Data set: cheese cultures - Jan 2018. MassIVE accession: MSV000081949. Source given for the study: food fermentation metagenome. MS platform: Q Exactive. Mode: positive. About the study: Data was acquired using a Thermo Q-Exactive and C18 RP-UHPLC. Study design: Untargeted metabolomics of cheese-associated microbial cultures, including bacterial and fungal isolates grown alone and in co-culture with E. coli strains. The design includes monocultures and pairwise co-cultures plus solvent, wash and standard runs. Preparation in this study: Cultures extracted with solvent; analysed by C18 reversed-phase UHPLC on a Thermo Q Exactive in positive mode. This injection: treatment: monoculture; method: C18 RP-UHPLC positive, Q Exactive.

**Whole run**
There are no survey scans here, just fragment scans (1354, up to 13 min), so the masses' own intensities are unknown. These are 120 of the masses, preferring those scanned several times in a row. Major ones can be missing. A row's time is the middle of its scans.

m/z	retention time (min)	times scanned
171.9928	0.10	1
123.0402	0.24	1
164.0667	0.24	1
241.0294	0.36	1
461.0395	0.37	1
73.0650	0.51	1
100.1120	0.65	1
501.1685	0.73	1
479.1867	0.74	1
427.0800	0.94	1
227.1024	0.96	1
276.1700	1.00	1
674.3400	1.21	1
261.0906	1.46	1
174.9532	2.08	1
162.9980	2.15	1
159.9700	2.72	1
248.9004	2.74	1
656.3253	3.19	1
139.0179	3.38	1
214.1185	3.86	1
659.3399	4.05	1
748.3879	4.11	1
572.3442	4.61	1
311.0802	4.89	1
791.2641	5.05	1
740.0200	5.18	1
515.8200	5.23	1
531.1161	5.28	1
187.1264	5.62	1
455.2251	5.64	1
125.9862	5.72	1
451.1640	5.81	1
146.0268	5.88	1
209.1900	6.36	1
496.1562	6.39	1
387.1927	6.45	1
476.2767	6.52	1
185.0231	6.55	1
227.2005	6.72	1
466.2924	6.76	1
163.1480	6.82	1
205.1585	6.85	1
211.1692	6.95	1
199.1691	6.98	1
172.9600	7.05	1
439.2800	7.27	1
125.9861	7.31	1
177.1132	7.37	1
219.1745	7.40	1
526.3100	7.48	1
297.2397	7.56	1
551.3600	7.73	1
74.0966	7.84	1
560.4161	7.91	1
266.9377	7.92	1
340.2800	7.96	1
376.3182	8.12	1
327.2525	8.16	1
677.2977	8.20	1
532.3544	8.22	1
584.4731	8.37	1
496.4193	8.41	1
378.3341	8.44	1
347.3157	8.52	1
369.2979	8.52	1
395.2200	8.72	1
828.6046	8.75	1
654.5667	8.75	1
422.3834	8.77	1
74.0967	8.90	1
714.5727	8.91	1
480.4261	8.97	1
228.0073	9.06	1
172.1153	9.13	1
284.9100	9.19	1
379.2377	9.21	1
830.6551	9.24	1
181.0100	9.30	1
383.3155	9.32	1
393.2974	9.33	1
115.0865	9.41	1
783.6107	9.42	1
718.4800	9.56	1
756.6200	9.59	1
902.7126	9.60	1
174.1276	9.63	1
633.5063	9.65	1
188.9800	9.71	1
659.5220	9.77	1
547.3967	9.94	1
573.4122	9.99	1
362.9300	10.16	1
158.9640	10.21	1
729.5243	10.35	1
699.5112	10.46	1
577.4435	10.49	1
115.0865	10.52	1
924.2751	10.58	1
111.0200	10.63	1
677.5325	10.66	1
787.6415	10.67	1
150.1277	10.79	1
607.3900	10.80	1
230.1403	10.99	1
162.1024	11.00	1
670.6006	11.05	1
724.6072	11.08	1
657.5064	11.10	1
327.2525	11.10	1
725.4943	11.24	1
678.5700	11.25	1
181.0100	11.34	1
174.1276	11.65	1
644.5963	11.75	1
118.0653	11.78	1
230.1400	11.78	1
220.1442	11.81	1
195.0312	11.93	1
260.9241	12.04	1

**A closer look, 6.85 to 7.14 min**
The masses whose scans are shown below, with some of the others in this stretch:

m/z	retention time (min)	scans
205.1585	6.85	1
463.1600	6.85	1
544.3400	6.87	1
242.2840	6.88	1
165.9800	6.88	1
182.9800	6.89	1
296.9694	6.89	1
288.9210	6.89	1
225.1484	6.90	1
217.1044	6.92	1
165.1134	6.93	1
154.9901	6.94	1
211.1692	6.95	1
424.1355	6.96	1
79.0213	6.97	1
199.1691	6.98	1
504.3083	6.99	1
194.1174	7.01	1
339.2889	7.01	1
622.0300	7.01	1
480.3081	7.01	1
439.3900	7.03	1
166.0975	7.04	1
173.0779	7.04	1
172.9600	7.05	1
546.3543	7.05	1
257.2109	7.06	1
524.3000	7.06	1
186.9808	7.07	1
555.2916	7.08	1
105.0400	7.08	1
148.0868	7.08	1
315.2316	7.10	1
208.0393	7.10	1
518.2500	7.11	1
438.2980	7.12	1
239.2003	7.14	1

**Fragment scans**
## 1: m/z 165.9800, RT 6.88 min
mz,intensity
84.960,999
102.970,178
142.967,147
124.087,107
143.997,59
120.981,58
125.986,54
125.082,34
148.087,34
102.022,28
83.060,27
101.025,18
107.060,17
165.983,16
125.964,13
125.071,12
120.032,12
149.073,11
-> Reads as inorganic or metal-containing ion.

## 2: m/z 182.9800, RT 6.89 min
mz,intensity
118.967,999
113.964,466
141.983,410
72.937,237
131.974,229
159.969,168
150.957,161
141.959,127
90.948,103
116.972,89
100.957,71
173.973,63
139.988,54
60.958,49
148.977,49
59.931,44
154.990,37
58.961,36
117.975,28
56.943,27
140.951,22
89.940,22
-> Reads as inorganic or metal-containing ion.

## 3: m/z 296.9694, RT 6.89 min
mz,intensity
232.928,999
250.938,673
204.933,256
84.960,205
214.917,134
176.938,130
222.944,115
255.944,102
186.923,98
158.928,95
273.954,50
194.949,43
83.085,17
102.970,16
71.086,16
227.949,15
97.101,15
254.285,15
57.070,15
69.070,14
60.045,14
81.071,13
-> Reads as inorganic or metal-containing ion.

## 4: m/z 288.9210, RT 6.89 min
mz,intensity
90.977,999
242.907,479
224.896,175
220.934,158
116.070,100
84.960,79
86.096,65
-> Low-mass fragments fit 86.096 C5H12N+.

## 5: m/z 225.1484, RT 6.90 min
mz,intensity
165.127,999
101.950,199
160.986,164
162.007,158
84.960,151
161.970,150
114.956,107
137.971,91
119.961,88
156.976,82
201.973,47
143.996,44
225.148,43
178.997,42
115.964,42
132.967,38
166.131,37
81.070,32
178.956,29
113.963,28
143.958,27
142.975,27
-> Tentative composition C13H21O3+.
Chance of each structure for C13H20O3 [M+H]+:
- (1-methyl-3-oxo-2-pent-2-enylcyclopentyl) acetate, CCC=CCC1C(=O)CCC1(C)OC(C)=O (8%)
- CCC12CCCCC1(C(=O)OC)C=C(C)O2 (5%)
- 2-(3-hydroxy-5-methyl-1-adamantyl)acetic acid, CC12CC3CC(O)(C1)CC(CC(=O)O)(C3)C2 (5%)
- something else (82%)
Peaks:
- 165.127 = C11H17O+ (C2H4O2 lost)
- 225.148 = C13H21O3+ (precursor)

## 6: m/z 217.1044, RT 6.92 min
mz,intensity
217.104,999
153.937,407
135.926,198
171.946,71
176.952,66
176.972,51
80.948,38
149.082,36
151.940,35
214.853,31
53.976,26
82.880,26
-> Reads as inorganic or metal-containing ion.

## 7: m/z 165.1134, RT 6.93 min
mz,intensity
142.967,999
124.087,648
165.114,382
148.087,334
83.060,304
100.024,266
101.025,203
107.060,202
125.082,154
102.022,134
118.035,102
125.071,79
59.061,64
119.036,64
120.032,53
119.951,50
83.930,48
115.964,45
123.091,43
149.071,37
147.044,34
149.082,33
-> Ion formula C8H13N4+; adduct and structure open.

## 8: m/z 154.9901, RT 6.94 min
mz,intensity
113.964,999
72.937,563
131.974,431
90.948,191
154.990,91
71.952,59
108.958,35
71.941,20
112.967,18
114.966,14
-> Reads as inorganic or metal-containing ion.

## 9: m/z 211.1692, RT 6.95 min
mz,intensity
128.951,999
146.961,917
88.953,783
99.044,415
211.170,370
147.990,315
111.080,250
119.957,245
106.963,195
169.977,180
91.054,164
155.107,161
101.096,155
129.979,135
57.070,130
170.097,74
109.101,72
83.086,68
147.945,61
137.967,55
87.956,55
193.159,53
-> Ion C13H23O2+, likely [M+H]+ of C13H22O2; structure open. Much of the strong signal is not assigned to this ion.

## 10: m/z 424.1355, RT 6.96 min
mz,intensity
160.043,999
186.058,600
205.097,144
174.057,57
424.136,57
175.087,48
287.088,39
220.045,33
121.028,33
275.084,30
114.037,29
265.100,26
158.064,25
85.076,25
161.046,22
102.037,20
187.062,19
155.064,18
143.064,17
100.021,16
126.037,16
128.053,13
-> Ion C19H26N3O4S2+, likely [M+H]+ of C19H25N3O4S2; structure open. Class: Carboxylic acids and derivatives.
Peaks:
- 160.043 = C6H10NO2S+
- 175.087 = C10H11N2O+
- 186.058 = C8H12NO2S+
- 205.097 = C11H13N2O2+
- 424.136 = C19H26N3O4S2+ (precursor)

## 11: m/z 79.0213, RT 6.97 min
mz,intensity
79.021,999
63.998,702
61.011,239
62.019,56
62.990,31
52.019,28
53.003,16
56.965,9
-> [M+H]+ of C2H6OS, probably Dimethyl sulfoxide, C[S+](C)[O-]. This scan alone may not settle the call.
Chance of each structure for C2H6OS [M+H]+:
- Dimethyl sulfoxide, C[S+](C)[O-] (84%)
- something else (16%)
Peaks:
- 61.011 = C2H5S+ (H2O lost)
- 62.990 = CH3OS+ (CH4 lost)
- 79.021 = C2H7OS+ (precursor)

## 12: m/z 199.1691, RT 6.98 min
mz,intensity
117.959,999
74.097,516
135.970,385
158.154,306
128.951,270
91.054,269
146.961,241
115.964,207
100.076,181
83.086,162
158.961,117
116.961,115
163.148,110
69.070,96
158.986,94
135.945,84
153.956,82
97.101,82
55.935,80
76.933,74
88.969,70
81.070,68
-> Ion C12H23O2+, likely [M+H]+ of C12H22O2; structure open. Much of the strong signal is not assigned to this ion.

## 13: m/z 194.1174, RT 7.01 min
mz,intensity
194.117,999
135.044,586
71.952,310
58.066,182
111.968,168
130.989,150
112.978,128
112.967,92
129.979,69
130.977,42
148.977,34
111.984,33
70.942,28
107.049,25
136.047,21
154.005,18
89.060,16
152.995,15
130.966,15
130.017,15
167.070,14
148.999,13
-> Ion C11H16NO2+, likely [M]+ of C11H16NO2; structure open.

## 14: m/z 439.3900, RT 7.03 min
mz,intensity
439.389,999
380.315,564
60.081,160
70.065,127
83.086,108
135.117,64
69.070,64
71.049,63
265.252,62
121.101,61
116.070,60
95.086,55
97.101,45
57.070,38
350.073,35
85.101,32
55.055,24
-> Losses from the precursor: C3H9N to 380.315. Candidate ion formulas, none certain: C26H51N2O3+, score 0.81. The first would be C26H50N2O3 as [M+H]+. Assuming C26H51N2O3+: assigned product ions: 380.315 C23H42NO3+, 265.252 C18H33O+, 135.117 C10H15+, 121.101 C9H13+, 116.070 C5H10NO2+, 97.101 C7H13+, 95.086 C7H11+, 85.101 C6H13+, 83.086 C6H11+, 71.049 C4H7O+, 70.065 C4H8N+, 69.070 C5H9+, 60.081 C3H10N+, 57.070 C4H9+, 55.055 C4H7+.

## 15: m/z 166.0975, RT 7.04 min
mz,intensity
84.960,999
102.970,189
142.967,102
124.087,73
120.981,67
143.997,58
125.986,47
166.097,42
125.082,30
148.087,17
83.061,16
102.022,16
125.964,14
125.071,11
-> Tentative composition C8H12N3O+. Another ion of the same compound would help confirm this. Much of the strong signal is not assigned to this ion.

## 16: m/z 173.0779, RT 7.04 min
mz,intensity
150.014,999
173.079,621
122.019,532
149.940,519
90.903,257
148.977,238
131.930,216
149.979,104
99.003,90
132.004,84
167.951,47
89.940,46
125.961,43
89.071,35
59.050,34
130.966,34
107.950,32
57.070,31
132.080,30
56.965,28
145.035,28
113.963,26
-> Tentative composition C6H14NaO4+. The call may need more than this one scan. Much of the strong signal is not assigned to this ion.

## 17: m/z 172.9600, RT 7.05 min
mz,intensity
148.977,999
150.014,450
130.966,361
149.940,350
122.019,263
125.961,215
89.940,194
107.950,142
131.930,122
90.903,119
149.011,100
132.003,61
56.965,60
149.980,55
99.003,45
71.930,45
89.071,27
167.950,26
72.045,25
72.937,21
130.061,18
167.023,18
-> Reads as inorganic or metal-containing ion.

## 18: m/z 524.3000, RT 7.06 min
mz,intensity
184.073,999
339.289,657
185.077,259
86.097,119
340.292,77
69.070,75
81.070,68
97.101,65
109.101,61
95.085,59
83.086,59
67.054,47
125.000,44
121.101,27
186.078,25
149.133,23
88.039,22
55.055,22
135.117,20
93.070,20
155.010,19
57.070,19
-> Ion C24H47NO9P+, likely [M+H]+ of C24H46NO9P; structure open. Class: Glycerophospholipids.
Peaks:
- 67.054 = C5H7+
- 69.070 = C5H9+
- 81.070 = C6H9+
- 83.086 = C6H11+
- 86.097 = C5H12N+
- 95.085 = C7H11+
- 97.101 = C7H13+
- 109.101 = C8H13+
- 125.000 = C2H6O4P+
- 184.073 = C5H15NO4P+
- 339.289 = C21H39O3+ (C3H8NO6P lost)

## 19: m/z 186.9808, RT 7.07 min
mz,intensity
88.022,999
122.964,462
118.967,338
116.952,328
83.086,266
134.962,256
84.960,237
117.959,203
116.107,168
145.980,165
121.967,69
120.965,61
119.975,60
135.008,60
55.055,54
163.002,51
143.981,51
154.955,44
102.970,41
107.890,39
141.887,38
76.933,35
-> Reads as inorganic or metal-containing ion.

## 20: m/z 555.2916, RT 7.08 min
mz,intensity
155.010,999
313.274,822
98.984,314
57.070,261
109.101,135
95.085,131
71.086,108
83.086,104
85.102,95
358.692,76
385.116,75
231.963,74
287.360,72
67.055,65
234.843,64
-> Tentatively the lipid LPI 16:0 (C25H49O12P, [M+H-H2O]+).
Peaks:
- 57.070 = C4H9+
- 67.055 = C5H7+
- 71.086 = C5H11+
- 83.086 = C6H11+
- 85.102 = C6H13+
- 95.085 = C7H11+
- 98.984 = H4O4P+
- 109.101 = C8H13+
- 155.010 = C3H8O5P+
- 313.274 = C19H37O3+

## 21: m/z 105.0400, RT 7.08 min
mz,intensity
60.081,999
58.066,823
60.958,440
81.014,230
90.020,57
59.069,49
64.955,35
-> Unknown.

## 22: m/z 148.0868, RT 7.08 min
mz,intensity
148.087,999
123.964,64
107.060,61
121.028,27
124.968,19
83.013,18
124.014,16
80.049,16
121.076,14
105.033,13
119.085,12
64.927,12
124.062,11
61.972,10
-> Ion formula C8H10N3+; adduct and structure open.

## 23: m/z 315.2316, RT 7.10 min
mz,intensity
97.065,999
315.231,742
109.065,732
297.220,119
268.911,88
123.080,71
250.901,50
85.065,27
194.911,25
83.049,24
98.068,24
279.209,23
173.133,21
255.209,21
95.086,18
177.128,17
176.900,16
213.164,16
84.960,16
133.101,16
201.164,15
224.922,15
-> [M+H]+ of C21H30O2, probably progesterone, CC(=O)C1CCC2C3CCC4=CC(=O)CCC4(C)C3CCC12C. Class: Steroids and steroid derivatives.
Chance of each structure for C21H30O2 [M+H]+:
- progesterone, CC(=O)C1CCC2C3CCC4=CC(=O)CCC4(C)C3CCC12C (86%)
- something else (14%)
Peaks:
- 97.065 = C6H9O+
- 109.065 = C7H9O+
- 123.080 = C8H11O+ (C13H20O lost)
- 297.220 = C21H29O+ (H2O lost)
- 315.231 = C21H31O2+ (precursor)

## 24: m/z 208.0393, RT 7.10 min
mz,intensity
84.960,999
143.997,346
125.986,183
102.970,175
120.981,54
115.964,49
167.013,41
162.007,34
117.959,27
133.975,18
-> Probably not a sample metabolite as such: calcium adduct ion, CaC7H10N3O2+.

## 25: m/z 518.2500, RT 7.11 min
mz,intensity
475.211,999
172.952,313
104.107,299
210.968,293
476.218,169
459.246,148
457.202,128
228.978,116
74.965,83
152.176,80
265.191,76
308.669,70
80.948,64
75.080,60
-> Low-mass fragments fit 104.107 C5H14NO+, 75.080 C4H11O+. Often a marker: 104.107 (choline); isomers are possible.

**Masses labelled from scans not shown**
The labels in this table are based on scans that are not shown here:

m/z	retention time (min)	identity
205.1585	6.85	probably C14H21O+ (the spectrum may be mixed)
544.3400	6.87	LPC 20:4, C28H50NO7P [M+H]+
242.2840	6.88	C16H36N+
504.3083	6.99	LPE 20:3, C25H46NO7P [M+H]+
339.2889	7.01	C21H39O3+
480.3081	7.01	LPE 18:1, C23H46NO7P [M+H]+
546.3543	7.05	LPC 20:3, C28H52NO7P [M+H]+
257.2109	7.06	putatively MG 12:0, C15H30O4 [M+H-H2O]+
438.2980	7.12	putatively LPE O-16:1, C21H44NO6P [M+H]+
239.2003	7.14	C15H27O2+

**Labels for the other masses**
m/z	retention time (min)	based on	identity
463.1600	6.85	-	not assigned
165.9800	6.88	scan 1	probably an inorganic or metal-containing ion
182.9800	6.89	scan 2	probably an inorganic or metal-containing ion
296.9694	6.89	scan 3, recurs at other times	probably an inorganic or metal-containing ion (perhaps background, or a peak's tail)
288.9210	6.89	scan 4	not assigned
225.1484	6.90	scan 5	tentatively C13H21O3+
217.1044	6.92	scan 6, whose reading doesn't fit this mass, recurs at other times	not assigned (perhaps background, or a peak's tail)
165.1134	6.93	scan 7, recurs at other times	probably C8H13N4+ (perhaps background, or a peak's tail)
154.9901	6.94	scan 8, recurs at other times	probably an inorganic or metal-containing ion (perhaps background, or a peak's tail)
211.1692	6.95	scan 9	probably C13H22O2 [M+H]+ (the spectrum may be mixed)
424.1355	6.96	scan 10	probably C19H25N3O4S2 [M+H]+
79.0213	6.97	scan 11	likely Dimethyl sulfoxide, C2H6OS [M+H]+, usually a lab contaminant
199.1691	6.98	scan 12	probably C12H22O2 [M+H]+ (the spectrum may be mixed)
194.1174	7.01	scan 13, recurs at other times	probably C11H16NO2 [M]+ (perhaps background, or a peak's tail)
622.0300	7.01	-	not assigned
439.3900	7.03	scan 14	not assigned
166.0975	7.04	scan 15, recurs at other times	tentatively C8H12N3O+ (the spectrum may be mixed) (perhaps background, or a peak's tail)
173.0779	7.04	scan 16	tentatively C6H14NaO4+ (the spectrum may be mixed)
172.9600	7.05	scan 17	probably an inorganic or metal-containing ion
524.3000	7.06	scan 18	probably C24H46NO9P [M+H]+
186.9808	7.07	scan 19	probably an inorganic or metal-containing ion
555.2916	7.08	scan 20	tentatively LPI 16:0, C25H49O12P [M+H-H2O]+
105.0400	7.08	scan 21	not assigned
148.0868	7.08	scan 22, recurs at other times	probably C8H10N3+ (perhaps background, or a peak's tail)
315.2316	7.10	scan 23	likely progesterone, C21H30O2 [M+H]+
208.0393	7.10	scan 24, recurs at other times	probably a calcium adduct ion (perhaps background, or a peak's tail)
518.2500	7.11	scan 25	not assigned